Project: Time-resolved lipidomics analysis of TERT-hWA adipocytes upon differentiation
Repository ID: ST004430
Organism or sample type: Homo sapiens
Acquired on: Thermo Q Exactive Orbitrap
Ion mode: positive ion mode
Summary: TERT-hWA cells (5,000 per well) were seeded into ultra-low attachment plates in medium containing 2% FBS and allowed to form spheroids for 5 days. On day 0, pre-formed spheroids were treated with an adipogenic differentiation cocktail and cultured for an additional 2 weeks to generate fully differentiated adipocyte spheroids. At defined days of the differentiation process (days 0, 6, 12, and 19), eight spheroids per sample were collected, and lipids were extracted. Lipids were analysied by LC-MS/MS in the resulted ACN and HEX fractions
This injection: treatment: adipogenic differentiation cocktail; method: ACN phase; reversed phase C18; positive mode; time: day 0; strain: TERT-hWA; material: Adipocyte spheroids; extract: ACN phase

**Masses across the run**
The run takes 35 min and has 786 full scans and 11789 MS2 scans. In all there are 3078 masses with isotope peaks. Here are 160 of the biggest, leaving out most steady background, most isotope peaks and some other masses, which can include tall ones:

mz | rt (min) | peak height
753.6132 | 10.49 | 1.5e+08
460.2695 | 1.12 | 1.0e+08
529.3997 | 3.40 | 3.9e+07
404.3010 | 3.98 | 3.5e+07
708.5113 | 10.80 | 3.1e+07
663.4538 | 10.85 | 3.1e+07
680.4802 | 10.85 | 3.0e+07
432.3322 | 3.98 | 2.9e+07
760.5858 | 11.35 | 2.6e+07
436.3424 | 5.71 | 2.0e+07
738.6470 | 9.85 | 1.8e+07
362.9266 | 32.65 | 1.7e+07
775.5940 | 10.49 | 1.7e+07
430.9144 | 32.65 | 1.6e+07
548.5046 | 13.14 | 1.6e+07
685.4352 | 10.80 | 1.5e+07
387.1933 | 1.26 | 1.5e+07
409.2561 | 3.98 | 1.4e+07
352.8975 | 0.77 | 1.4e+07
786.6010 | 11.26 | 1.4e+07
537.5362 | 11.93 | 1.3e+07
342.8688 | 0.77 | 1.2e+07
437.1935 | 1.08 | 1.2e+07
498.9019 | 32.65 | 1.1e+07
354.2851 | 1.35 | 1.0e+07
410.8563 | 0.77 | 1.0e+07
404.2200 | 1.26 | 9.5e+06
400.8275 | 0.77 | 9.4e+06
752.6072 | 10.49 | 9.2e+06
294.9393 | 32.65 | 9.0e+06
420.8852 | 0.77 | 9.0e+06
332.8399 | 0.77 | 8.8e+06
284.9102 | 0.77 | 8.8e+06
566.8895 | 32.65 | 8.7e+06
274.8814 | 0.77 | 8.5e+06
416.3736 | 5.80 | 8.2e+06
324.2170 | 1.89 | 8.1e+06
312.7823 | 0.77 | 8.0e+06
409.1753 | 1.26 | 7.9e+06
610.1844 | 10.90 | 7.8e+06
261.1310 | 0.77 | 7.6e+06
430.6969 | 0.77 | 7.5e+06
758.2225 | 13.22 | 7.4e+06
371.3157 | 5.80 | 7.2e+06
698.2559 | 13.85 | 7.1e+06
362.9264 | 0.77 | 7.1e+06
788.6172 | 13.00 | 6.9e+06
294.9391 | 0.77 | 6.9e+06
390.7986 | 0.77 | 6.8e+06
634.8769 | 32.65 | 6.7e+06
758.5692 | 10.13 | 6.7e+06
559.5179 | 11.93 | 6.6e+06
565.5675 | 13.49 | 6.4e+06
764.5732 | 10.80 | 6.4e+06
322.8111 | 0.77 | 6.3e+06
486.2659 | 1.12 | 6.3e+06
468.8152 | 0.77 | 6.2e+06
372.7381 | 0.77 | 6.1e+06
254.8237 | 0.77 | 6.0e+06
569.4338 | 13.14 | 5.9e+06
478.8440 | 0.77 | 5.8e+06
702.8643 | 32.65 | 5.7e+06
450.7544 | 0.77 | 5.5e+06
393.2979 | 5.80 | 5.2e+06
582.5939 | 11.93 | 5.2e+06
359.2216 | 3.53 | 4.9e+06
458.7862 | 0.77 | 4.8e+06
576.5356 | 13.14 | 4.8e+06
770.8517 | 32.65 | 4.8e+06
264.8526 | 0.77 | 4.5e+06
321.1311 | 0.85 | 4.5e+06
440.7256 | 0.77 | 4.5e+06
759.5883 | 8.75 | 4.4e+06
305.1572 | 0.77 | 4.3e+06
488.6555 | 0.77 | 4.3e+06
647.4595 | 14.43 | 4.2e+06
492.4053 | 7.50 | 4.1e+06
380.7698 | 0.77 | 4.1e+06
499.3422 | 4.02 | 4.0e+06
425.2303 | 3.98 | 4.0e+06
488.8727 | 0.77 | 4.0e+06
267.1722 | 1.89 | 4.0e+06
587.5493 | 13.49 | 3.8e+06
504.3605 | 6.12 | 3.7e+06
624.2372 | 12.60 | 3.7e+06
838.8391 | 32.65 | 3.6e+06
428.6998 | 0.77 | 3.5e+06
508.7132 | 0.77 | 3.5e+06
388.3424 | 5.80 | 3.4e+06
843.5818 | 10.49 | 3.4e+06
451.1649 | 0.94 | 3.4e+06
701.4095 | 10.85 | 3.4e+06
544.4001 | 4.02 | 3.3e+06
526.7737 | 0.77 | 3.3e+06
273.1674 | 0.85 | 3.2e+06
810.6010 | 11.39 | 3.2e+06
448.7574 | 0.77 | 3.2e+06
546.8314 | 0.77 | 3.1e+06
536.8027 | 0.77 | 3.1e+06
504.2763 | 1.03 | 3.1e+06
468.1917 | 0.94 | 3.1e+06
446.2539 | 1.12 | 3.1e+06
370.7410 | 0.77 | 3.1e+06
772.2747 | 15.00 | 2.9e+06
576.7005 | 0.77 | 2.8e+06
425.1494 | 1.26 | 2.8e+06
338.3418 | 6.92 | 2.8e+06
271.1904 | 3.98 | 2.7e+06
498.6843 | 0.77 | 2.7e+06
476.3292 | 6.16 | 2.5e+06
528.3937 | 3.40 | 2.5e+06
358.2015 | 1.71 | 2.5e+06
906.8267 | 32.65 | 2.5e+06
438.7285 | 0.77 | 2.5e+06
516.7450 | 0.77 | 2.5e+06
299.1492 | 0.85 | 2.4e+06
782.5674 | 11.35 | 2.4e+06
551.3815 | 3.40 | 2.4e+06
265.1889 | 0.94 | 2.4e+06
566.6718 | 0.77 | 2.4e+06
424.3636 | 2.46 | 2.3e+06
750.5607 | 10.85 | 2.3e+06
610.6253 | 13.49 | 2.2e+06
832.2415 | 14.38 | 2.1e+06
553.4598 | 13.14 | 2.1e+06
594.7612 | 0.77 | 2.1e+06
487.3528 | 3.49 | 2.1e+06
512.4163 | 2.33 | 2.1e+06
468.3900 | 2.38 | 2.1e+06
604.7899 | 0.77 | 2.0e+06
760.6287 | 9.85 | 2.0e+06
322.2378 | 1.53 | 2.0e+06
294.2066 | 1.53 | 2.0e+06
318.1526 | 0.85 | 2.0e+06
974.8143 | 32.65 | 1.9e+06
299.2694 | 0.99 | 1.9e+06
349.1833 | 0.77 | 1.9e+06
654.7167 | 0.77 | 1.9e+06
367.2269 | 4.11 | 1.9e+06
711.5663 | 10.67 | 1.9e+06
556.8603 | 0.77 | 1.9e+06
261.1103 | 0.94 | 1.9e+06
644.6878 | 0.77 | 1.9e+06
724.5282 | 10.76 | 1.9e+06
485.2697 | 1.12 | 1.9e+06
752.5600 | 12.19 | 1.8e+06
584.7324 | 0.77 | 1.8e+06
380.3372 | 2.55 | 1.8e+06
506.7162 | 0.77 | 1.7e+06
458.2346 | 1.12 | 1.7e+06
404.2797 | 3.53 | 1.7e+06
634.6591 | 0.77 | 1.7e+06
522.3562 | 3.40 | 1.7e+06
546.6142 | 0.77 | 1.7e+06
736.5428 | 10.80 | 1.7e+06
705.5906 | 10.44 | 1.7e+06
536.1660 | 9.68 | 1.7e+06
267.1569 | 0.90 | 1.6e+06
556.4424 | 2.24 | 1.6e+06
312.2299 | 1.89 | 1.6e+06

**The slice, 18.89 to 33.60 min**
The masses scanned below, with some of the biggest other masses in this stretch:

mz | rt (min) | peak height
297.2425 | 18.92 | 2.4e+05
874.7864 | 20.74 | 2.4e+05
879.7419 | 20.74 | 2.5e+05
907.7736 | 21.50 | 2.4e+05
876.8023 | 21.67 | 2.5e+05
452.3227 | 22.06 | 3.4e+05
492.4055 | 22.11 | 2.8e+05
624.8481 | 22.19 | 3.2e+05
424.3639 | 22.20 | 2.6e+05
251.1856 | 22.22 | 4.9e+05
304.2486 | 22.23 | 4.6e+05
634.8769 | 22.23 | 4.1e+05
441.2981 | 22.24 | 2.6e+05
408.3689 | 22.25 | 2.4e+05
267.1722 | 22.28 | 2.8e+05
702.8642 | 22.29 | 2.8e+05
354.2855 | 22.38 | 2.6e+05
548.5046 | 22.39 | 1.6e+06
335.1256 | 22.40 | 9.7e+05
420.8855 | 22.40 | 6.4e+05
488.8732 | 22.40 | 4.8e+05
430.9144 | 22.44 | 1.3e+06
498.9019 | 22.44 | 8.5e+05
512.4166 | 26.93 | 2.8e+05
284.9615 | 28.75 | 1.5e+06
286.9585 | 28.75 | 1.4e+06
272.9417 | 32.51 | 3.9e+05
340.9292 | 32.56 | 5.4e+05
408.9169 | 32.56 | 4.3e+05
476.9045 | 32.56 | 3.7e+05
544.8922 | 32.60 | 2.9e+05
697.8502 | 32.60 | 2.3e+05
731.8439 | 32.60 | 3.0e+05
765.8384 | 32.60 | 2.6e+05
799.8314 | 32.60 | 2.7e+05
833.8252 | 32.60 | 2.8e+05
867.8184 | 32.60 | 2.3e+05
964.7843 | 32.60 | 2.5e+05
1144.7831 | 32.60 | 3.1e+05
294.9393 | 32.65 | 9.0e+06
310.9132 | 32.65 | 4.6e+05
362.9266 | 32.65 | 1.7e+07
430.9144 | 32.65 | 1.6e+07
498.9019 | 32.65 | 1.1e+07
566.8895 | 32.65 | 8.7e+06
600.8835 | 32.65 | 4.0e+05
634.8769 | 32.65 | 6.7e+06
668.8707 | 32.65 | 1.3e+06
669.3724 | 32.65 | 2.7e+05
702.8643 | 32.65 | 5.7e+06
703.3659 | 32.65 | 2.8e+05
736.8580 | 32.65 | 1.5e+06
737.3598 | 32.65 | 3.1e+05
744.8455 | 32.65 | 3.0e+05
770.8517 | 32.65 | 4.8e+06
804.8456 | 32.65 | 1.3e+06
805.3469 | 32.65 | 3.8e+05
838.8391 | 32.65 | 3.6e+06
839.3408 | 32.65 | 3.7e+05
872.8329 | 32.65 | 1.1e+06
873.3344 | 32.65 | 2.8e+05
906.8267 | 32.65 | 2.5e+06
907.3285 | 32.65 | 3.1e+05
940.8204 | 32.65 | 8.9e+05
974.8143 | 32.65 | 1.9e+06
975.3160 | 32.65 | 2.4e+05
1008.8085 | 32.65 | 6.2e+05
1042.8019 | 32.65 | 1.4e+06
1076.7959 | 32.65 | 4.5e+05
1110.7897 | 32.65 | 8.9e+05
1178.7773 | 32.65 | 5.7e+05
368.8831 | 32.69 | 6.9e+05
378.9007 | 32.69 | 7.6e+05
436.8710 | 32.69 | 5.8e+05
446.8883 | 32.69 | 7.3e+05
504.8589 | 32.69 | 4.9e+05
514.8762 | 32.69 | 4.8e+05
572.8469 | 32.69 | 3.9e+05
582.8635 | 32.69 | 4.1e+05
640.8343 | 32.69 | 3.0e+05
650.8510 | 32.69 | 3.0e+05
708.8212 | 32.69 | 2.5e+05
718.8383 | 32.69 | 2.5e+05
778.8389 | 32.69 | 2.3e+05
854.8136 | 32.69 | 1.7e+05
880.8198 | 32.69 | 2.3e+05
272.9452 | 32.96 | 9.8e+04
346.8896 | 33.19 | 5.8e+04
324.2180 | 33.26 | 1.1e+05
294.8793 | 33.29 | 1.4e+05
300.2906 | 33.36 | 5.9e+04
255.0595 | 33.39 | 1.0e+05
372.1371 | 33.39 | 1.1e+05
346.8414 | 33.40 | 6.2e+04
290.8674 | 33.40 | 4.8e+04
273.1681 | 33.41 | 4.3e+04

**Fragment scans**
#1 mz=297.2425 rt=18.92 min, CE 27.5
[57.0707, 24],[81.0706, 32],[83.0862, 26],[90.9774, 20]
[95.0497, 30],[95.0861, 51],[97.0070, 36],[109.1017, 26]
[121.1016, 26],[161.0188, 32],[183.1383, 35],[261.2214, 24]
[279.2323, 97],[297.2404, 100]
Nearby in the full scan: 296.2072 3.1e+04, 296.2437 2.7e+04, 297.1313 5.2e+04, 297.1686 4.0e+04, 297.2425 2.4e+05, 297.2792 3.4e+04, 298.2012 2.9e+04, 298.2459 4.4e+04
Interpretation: Precursor loses H2O to 279.2323, 2 H2O to 261.2214. By mass alone: 121.1016 C9H13+, 109.1017 C8H13+, 95.0861 C7H11+, 95.0497 C6H7O+, 83.0862 C6H11+.

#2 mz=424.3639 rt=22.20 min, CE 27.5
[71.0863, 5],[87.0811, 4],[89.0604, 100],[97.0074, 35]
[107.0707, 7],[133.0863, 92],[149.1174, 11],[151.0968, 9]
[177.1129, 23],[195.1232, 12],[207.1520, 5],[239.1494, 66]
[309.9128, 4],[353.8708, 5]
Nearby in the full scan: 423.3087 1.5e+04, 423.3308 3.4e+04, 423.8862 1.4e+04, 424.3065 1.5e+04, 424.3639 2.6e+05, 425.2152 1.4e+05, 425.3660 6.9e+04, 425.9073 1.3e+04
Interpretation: [M+NH4]+ of C22H46O6; probably Laureth-5, CCCCCCCCCCCCOCCOCCOCCOCCOCCO or a near isomer. Class: Organooxygen compounds.
Candidates for C22H46O6 [M+NH4]+, with the chance of each:
47% Laureth-5, CCCCCCCCCCCCOCCOCCOCCOCCOCCO
17% CCCCCCCCCCC(C)OCCOCCOCCOCCOCCO
9% CCCCCCCCCC(CC)OCCOCCOCCOCCOCCO
4% CCCCCCCC(CCCC)OCCOCCOCCOCCOCCO
23% something else

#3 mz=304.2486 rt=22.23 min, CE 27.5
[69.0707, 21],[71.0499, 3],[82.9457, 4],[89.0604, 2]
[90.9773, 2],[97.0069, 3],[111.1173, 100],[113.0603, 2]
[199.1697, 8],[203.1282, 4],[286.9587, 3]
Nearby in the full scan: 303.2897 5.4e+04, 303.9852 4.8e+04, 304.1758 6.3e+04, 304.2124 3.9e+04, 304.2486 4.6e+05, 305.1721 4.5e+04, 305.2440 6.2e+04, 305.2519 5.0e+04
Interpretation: Likely 2,2,4-Trimethyl-1,3-pentadienol diisobutyrate, CC(C)C(=O)OCC(C)(C)C(OC(=O)C(C)C)C(C)C (C16H30O4, [M+NH4]+). Class: Carboxylic acids and derivatives.
Candidates for C16H30O4 [M+NH4]+, with the chance of each:
88% 2,2,4-Trimethyl-1,3-pentadienol diisobutyrate, CC(C)C(=O)OCC(C)(C)C(OC(=O)C(C)C)C(C)C
4% (3-butanoyloxy-2,2,4-trimethylpentyl) butanoate, CCCC(=O)OCC(C)(C)C(OC(=O)CCC)C(C)C
8% something else

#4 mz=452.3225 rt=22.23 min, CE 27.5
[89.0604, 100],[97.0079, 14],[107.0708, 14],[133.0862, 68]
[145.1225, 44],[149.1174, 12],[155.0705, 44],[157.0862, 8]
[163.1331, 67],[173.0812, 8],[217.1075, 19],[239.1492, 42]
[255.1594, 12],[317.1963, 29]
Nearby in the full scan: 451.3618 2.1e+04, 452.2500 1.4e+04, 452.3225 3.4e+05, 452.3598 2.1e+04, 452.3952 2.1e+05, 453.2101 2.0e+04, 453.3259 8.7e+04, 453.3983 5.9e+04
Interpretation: Likely Bis[2-(2-butoxyethoxy)ethyl] hexandioate, CCCCOCCOCCOC(=O)CCCCC(=O)OCCOCCOCCCC (C22H42O8, [M+NH4]+).
Candidates for C22H42O8 [M+NH4]+, with the chance of each:
72% Bis[2-(2-butoxyethoxy)ethyl] hexandioate, CCCCOCCOCCOC(=O)CCCCC(=O)OCCOCCOCCCC
28% something else

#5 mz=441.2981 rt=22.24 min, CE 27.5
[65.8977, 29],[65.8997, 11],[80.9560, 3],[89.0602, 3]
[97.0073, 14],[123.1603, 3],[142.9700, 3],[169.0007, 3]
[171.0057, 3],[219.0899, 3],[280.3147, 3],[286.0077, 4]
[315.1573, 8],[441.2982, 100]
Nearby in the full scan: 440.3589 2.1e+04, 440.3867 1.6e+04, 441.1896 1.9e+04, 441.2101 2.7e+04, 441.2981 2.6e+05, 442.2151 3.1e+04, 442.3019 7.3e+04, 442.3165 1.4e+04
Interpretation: The ion is C26H42NaO4+. This ion alone may not settle the call.

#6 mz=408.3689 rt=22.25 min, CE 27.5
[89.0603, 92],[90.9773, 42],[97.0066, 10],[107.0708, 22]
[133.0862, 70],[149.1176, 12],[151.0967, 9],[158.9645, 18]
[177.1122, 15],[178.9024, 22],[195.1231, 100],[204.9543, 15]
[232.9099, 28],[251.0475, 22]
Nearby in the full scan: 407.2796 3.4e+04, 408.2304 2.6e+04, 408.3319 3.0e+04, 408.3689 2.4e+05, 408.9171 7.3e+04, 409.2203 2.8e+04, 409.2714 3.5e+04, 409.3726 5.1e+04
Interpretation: Ion formula probably C22H50NO5+.
Candidates for C22H46O5 [M+NH4]+, with the chance of each:
43% 2-[2-[2-(2-tetradecoxyethoxy)ethoxy]ethoxy]ethanol, CCCCCCCCCCCCCCOCCOCCOCCOCCO
57% something else

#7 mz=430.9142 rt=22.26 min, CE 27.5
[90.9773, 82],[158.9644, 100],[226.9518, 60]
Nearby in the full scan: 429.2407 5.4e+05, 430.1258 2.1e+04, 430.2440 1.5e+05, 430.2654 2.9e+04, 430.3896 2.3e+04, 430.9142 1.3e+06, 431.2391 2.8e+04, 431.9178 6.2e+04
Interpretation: Likely salt cluster ion.

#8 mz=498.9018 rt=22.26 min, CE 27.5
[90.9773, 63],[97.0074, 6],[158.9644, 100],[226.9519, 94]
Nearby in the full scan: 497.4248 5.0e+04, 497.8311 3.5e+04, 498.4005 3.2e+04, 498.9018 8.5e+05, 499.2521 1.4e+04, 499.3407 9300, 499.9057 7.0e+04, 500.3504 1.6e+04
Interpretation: Likely salt cluster ion.

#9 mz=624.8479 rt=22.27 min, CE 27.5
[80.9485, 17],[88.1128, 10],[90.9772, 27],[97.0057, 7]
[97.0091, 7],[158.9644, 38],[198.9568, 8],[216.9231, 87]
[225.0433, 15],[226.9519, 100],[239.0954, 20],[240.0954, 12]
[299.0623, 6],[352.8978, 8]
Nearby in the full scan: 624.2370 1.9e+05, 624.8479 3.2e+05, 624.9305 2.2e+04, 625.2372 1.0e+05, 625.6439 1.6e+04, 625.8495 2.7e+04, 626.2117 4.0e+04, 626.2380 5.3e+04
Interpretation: Likely inorganic or metal-containing ion.

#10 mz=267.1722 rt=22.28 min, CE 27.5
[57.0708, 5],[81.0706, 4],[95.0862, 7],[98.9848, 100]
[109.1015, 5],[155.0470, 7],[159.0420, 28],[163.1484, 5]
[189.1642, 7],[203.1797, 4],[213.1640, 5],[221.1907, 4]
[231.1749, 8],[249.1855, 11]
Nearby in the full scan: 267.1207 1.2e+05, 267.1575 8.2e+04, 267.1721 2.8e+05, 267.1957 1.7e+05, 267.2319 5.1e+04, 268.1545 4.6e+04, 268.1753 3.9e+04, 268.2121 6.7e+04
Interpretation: [M+H]+ of C12H27O4P; best candidate, uncertain: Tributyl phosphate, CCCCOP(=O)(OCCCC)OCCCC. Class: Organic phosphoric acids and derivatives. This scan alone may not settle the call. The spectrum may be mixed.
Candidates for C12H27O4P [M+H]+, with the chance of each:
55% Tributyl phosphate, CCCCOP(=O)(OCCCC)OCCCC
5% Triisobutyl phosphate, CC(C)COP(=O)(OCC(C)C)OCC(C)C
40% something else

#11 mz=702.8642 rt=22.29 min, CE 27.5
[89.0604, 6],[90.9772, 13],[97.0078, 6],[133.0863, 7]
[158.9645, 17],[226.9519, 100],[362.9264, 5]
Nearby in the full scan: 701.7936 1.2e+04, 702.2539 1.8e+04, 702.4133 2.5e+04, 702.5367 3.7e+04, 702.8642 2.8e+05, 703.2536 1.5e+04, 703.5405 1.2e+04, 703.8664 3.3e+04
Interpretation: By mass alone: 133.0863 C6H13O3+, 89.0604 C4H9O2+.

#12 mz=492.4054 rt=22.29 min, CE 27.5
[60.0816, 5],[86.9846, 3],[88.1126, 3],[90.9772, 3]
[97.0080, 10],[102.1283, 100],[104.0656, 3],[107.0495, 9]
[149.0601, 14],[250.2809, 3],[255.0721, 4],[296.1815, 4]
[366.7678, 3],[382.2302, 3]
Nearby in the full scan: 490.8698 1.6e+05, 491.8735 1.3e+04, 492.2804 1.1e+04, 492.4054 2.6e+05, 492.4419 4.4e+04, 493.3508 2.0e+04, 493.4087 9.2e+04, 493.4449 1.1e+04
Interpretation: Ion formula probably C30H54NO4+. This spectrum alone may not be enough to confirm it.

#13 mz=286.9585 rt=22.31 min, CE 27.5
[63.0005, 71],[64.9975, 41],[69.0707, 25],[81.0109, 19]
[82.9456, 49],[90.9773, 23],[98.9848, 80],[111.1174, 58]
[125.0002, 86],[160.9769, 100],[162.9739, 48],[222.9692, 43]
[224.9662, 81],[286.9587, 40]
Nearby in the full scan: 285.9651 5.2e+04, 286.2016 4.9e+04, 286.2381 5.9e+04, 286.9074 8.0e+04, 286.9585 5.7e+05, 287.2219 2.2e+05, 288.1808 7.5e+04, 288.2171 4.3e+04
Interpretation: The ion is C6H13Cl3O4P+. What was isolated is the M+2 isotope of that ion.

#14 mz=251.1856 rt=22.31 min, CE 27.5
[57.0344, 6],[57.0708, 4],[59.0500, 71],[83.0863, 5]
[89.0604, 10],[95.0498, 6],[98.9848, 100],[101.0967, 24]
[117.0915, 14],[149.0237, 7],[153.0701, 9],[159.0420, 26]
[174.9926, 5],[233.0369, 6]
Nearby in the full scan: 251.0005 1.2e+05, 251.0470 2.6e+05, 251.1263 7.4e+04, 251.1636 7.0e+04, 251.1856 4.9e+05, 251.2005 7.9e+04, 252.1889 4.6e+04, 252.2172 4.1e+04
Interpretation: Likely formula C12H26O5 ([M+H]+, ion C12H27O5+). The spectrum may be mixed.

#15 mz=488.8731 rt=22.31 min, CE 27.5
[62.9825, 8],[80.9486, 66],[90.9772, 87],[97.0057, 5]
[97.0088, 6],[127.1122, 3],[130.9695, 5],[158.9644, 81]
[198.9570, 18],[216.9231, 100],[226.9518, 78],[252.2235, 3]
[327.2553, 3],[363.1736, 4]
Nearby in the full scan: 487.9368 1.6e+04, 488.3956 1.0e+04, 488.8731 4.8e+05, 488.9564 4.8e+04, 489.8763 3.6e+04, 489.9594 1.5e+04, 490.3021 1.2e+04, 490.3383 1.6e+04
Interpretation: Likely inorganic or metal-containing ion.

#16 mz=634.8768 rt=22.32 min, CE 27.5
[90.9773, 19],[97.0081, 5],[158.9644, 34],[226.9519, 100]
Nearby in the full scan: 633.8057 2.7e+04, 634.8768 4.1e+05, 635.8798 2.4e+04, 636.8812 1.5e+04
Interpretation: Likely salt cluster ion.

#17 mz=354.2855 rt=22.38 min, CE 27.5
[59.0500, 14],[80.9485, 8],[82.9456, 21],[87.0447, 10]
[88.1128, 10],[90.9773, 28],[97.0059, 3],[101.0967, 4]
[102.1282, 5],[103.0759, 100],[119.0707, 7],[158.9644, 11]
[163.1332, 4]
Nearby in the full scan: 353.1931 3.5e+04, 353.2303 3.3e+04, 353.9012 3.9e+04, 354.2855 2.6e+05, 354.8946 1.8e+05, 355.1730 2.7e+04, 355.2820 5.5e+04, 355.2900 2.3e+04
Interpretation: [M+NH4]+ of C17H36O6; best candidate, uncertain: CCCCOCCOCCOCOCCOCCOCCCC.
Candidates for C17H36O6 [M+NH4]+, with the chance of each:
61% CCCCOCCOCCOCOCCOCCOCCCC
39% something else

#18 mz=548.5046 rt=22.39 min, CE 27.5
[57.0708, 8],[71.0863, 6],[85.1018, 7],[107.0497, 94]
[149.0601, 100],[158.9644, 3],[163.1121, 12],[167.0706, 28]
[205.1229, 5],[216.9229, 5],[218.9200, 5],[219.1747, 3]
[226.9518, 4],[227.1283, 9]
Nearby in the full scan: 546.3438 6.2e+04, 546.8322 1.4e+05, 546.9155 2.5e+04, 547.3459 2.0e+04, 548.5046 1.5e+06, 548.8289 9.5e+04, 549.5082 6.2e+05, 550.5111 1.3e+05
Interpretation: [M+NH4]+ of C35H62O3; probably Irganox 1076, CCCCCCCCCCCCCCCCCCOC(=O)CCc1cc(C(C)(C)C)c(O)c(C(C)(C)C)c1 or a near isomer. Class: Fatty Acyls.

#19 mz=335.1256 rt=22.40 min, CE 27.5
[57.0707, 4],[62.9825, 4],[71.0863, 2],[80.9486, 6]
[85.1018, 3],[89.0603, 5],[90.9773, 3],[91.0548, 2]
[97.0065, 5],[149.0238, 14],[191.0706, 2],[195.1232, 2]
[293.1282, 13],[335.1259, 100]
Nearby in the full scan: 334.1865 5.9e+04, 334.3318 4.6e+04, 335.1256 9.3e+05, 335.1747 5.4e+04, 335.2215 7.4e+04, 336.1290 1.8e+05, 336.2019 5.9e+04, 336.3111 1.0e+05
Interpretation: The ion is C19H20NaO4+. This ion alone may not settle the call.

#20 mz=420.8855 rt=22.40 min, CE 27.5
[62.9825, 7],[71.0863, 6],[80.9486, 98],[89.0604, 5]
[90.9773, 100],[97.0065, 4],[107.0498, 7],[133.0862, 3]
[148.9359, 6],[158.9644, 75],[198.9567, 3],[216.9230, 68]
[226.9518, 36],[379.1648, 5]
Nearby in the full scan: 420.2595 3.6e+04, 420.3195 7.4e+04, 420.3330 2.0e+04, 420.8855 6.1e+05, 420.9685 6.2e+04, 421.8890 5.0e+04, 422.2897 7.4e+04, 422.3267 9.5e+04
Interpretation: Likely inorganic or metal-containing ion.

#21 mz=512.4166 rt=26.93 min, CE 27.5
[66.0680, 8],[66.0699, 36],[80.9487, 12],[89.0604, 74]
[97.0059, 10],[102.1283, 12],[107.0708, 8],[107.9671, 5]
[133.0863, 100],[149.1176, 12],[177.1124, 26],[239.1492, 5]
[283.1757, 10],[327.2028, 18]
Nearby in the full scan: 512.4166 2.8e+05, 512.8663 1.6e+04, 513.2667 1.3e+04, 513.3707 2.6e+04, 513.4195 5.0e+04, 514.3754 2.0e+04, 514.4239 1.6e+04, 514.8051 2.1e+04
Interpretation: Likely formula C26H54O8 ([M+NH4]+, ion C26H58NO8+). Class: Organooxygen compounds.
Candidates for C26H54O8 [M+NH4]+, with the chance of each:
28% Dodecylheptaglycol, CCCCCCCCCCCCOCCOCCOCCOCCOCCOCCOCCO
5% CCCCCCCCCCC(C)OCCOCCOCCOCCOCCOCCOCCO (in silico)
67% something else

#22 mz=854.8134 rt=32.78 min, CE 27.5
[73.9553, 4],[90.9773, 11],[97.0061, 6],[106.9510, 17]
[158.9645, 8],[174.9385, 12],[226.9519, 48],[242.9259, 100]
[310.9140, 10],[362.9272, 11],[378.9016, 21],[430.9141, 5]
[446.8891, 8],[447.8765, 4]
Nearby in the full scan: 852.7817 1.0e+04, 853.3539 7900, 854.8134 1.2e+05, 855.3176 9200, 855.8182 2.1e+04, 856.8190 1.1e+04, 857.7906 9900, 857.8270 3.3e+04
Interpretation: Probably not a sample metabolite as such: salt cluster ion, C12H12O24Na12K+.

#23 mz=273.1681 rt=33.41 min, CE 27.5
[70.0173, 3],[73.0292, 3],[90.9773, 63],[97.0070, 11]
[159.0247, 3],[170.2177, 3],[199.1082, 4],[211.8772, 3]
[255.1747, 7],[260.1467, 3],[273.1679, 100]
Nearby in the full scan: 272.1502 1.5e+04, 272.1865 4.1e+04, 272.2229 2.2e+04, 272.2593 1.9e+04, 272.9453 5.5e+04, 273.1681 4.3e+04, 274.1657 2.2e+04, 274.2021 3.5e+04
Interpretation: Likely inorganic or metal-containing ion. This scan alone may not settle the call. The spectrum may be mixed.

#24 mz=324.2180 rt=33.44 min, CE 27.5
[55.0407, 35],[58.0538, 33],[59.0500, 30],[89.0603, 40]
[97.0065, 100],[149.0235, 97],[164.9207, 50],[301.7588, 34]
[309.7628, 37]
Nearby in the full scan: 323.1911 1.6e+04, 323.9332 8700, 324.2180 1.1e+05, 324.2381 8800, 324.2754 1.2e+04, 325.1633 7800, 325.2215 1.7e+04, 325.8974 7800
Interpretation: The ion is C18H30NO4+. This scan alone may not settle the call. Some main peaks are unassigned, so the spectrum may be mixed.

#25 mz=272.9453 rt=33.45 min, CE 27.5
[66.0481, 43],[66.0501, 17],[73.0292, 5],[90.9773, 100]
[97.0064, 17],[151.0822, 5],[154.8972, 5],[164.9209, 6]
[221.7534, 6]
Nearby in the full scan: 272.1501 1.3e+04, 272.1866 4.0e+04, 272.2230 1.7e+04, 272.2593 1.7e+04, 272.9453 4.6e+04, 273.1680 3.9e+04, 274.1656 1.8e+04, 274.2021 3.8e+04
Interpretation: Likely inorganic or metal-containing ion. This scan alone may not settle the call. The spectrum may be mixed.

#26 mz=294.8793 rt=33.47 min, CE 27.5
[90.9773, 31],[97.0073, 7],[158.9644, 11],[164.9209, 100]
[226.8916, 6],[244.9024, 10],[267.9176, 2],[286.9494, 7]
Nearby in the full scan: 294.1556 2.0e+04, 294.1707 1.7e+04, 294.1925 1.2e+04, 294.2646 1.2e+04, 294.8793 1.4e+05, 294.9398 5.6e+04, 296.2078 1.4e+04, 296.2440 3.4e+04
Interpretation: Likely inorganic or metal-containing ion.

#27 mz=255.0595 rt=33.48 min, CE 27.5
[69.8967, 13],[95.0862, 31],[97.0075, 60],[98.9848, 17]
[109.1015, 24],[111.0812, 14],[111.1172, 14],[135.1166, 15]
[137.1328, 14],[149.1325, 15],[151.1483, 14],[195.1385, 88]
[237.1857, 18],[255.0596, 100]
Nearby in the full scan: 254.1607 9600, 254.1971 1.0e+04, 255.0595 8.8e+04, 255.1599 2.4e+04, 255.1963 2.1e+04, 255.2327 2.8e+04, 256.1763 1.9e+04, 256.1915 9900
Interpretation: Unknown. The spectrum may be mixed.

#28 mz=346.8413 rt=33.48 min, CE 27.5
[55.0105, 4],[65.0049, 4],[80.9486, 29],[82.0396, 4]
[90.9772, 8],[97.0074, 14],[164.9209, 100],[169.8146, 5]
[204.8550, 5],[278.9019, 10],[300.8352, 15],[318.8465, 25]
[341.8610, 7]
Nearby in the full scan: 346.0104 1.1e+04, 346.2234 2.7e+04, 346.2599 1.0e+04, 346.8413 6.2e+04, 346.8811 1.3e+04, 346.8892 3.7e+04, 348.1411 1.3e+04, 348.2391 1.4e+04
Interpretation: Likely inorganic or metal-containing ion.

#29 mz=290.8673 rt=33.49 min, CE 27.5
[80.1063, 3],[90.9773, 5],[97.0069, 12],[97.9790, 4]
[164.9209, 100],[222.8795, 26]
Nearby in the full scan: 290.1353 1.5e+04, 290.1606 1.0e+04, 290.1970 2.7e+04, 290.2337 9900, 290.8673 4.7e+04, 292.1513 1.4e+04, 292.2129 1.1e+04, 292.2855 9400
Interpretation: Likely inorganic or metal-containing ion.

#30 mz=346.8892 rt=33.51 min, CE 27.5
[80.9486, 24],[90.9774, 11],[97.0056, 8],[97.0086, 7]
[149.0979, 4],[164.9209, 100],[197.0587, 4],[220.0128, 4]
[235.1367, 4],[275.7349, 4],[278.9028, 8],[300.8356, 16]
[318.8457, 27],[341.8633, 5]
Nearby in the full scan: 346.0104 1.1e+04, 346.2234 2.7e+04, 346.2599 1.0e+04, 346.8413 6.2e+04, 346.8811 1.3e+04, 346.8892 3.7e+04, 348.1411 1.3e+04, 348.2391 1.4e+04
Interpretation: Likely inorganic or metal-containing ion. The spectrum may be mixed.

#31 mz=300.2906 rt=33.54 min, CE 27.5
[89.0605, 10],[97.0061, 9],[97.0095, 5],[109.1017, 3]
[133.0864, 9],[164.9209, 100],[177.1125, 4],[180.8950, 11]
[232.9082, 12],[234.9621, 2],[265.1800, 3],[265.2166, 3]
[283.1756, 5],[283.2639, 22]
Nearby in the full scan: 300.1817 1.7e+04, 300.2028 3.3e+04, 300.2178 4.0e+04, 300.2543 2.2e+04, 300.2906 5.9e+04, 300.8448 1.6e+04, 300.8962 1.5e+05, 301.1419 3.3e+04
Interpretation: Ion formula probably C18H38NO2+. Some main peaks are unassigned, so the spectrum may be mixed. The spectrum may be mixed.

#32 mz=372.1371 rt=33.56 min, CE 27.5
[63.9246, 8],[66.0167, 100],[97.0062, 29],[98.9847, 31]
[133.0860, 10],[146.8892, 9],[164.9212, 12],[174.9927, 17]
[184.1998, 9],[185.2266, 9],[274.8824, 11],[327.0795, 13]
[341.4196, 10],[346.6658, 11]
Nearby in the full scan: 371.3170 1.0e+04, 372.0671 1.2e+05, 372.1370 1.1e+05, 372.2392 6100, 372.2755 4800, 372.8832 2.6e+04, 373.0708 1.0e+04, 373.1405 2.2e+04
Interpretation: By mass alone: 133.0860 C6H13O3+. The spectrum may be mixed.

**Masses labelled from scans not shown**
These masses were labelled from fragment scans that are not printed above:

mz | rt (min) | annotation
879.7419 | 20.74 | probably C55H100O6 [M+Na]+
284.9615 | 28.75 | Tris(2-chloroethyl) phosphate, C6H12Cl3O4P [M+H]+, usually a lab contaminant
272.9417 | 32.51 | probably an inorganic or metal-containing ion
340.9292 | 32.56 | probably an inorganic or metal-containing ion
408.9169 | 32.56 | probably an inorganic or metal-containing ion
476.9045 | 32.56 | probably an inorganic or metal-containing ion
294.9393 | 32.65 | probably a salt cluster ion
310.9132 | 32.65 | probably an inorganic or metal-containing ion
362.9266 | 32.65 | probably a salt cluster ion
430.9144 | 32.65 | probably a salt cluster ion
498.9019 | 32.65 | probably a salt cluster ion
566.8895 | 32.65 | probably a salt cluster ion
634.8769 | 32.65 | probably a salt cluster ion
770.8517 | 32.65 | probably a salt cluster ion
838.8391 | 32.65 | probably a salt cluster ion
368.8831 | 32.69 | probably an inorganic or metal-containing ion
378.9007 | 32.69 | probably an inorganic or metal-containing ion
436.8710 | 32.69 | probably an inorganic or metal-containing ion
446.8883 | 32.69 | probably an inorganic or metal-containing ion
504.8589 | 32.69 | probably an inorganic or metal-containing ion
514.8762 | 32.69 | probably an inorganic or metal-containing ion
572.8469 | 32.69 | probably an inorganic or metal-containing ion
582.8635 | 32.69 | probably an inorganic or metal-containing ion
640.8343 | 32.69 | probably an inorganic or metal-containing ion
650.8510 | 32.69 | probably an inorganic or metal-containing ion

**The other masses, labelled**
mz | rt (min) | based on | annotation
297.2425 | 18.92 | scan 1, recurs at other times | unknown (perhaps background, or a peak's tail)
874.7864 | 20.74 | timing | probably [M+NH4]+ of the molecule that gives 879.7419 (C55H100O6)
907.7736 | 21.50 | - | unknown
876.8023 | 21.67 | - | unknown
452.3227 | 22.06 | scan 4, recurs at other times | likely Bis[2-(2-butoxyethoxy)ethyl] hexandioate, C22H42O8 [M+NH4]+, usually a lab contaminant (perhaps background, or a peak's tail)
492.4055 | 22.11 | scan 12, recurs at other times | tentatively C30H54NO4+ (perhaps background, or a peak's tail)
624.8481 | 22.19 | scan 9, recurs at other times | probably an inorganic or metal-containing ion (perhaps background, or a peak's tail)
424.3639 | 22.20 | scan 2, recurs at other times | likely Laureth-5 or an isomer, C22H46O6 [M+NH4]+, usually a lab contaminant (perhaps background, or a peak's tail)
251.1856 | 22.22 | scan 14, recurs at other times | probably C12H26O5 [M+H]+ (the spectrum may be mixed) (perhaps background, or a peak's tail)
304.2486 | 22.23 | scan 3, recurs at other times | likely 2,2,4-Trimethyl-1,3-pentadienol diisobutyrate, C16H30O4 [M+NH4]+, usually a lab contaminant (perhaps background, or a peak's tail)
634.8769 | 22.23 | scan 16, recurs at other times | probably a salt cluster ion (perhaps background, or a peak's tail)
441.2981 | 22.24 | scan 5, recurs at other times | probably C26H42NaO4+ (perhaps background, or a peak's tail)
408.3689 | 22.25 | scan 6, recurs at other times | tentatively C22H50NO5+ (perhaps background, or a peak's tail)
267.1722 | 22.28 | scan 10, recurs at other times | tentatively Tributyl phosphate, C12H27O4P [M+H]+ (the spectrum may be mixed), usually a lab contaminant (perhaps background, or a peak's tail)
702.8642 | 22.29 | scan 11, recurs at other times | unknown (perhaps background, or a peak's tail)
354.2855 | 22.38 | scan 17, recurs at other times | tentatively CCCCOCCOCCOCOCCOCCOCCCC, C17H36O6 [M+NH4]+, usually a lab contaminant (perhaps background, or a peak's tail)
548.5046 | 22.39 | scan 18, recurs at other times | likely Irganox 1076 or an isomer, C35H62O3 [M+NH4]+, usually a lab contaminant (perhaps background, or a peak's tail)
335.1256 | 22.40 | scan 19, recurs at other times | probably C19H20NaO4+ (perhaps background, or a peak's tail)
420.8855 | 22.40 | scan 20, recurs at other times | probably an inorganic or metal-containing ion (perhaps background, or a peak's tail)
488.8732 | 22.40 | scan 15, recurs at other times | probably an inorganic or metal-containing ion (perhaps background, or a peak's tail)
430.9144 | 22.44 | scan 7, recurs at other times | probably a salt cluster ion (perhaps background, or a peak's tail)
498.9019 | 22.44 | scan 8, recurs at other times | probably a salt cluster ion (perhaps background, or a peak's tail)
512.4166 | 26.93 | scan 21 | probably C26H54O8 [M+NH4]+
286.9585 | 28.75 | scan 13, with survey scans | probably an isotope peak of 284.9615
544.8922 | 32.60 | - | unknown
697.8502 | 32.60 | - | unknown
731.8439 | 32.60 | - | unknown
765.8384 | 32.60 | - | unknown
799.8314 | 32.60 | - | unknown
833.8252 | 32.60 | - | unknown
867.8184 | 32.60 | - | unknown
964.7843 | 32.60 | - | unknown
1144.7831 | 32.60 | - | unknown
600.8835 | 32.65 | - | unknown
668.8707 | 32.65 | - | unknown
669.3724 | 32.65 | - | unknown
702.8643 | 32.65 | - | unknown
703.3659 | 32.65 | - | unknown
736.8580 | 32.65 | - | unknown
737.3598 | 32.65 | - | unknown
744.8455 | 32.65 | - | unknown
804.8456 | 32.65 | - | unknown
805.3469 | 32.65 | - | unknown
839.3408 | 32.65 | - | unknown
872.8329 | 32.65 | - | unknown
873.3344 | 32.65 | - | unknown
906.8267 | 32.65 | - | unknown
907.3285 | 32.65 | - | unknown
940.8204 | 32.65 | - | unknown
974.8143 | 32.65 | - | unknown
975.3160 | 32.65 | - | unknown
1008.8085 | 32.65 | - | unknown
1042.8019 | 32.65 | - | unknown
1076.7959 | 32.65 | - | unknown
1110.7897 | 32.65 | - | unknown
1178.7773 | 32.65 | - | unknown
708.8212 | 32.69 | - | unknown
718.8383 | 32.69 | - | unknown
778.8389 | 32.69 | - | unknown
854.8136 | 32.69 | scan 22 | probably a salt cluster ion
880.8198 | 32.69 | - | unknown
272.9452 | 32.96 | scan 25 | probably an inorganic or metal-containing ion
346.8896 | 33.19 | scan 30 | probably an inorganic or metal-containing ion
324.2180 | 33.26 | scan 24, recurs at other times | probably C18H30NO4+ (the spectrum may be mixed) (perhaps background, or a peak's tail)
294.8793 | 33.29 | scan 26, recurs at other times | probably an inorganic or metal-containing ion (perhaps background, or a peak's tail)
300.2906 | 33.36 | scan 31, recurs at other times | tentatively C18H38NO2+ (the spectrum may be mixed) (perhaps background, or a peak's tail)
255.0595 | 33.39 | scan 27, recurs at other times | unknown (perhaps background, or a peak's tail)
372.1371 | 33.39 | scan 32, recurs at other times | unknown (perhaps background, or a peak's tail)
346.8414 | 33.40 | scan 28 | probably an inorganic or metal-containing ion
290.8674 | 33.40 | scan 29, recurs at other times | probably an inorganic or metal-containing ion (perhaps background, or a peak's tail)
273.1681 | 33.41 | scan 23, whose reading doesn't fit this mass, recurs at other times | unknown (perhaps background, or a peak's tail)

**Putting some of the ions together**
- At 20.74 min, 2 masses probably come from one molecule, C55H100O6: 879.7419 [M+Na]+ and 874.7864 [M+NH4]+.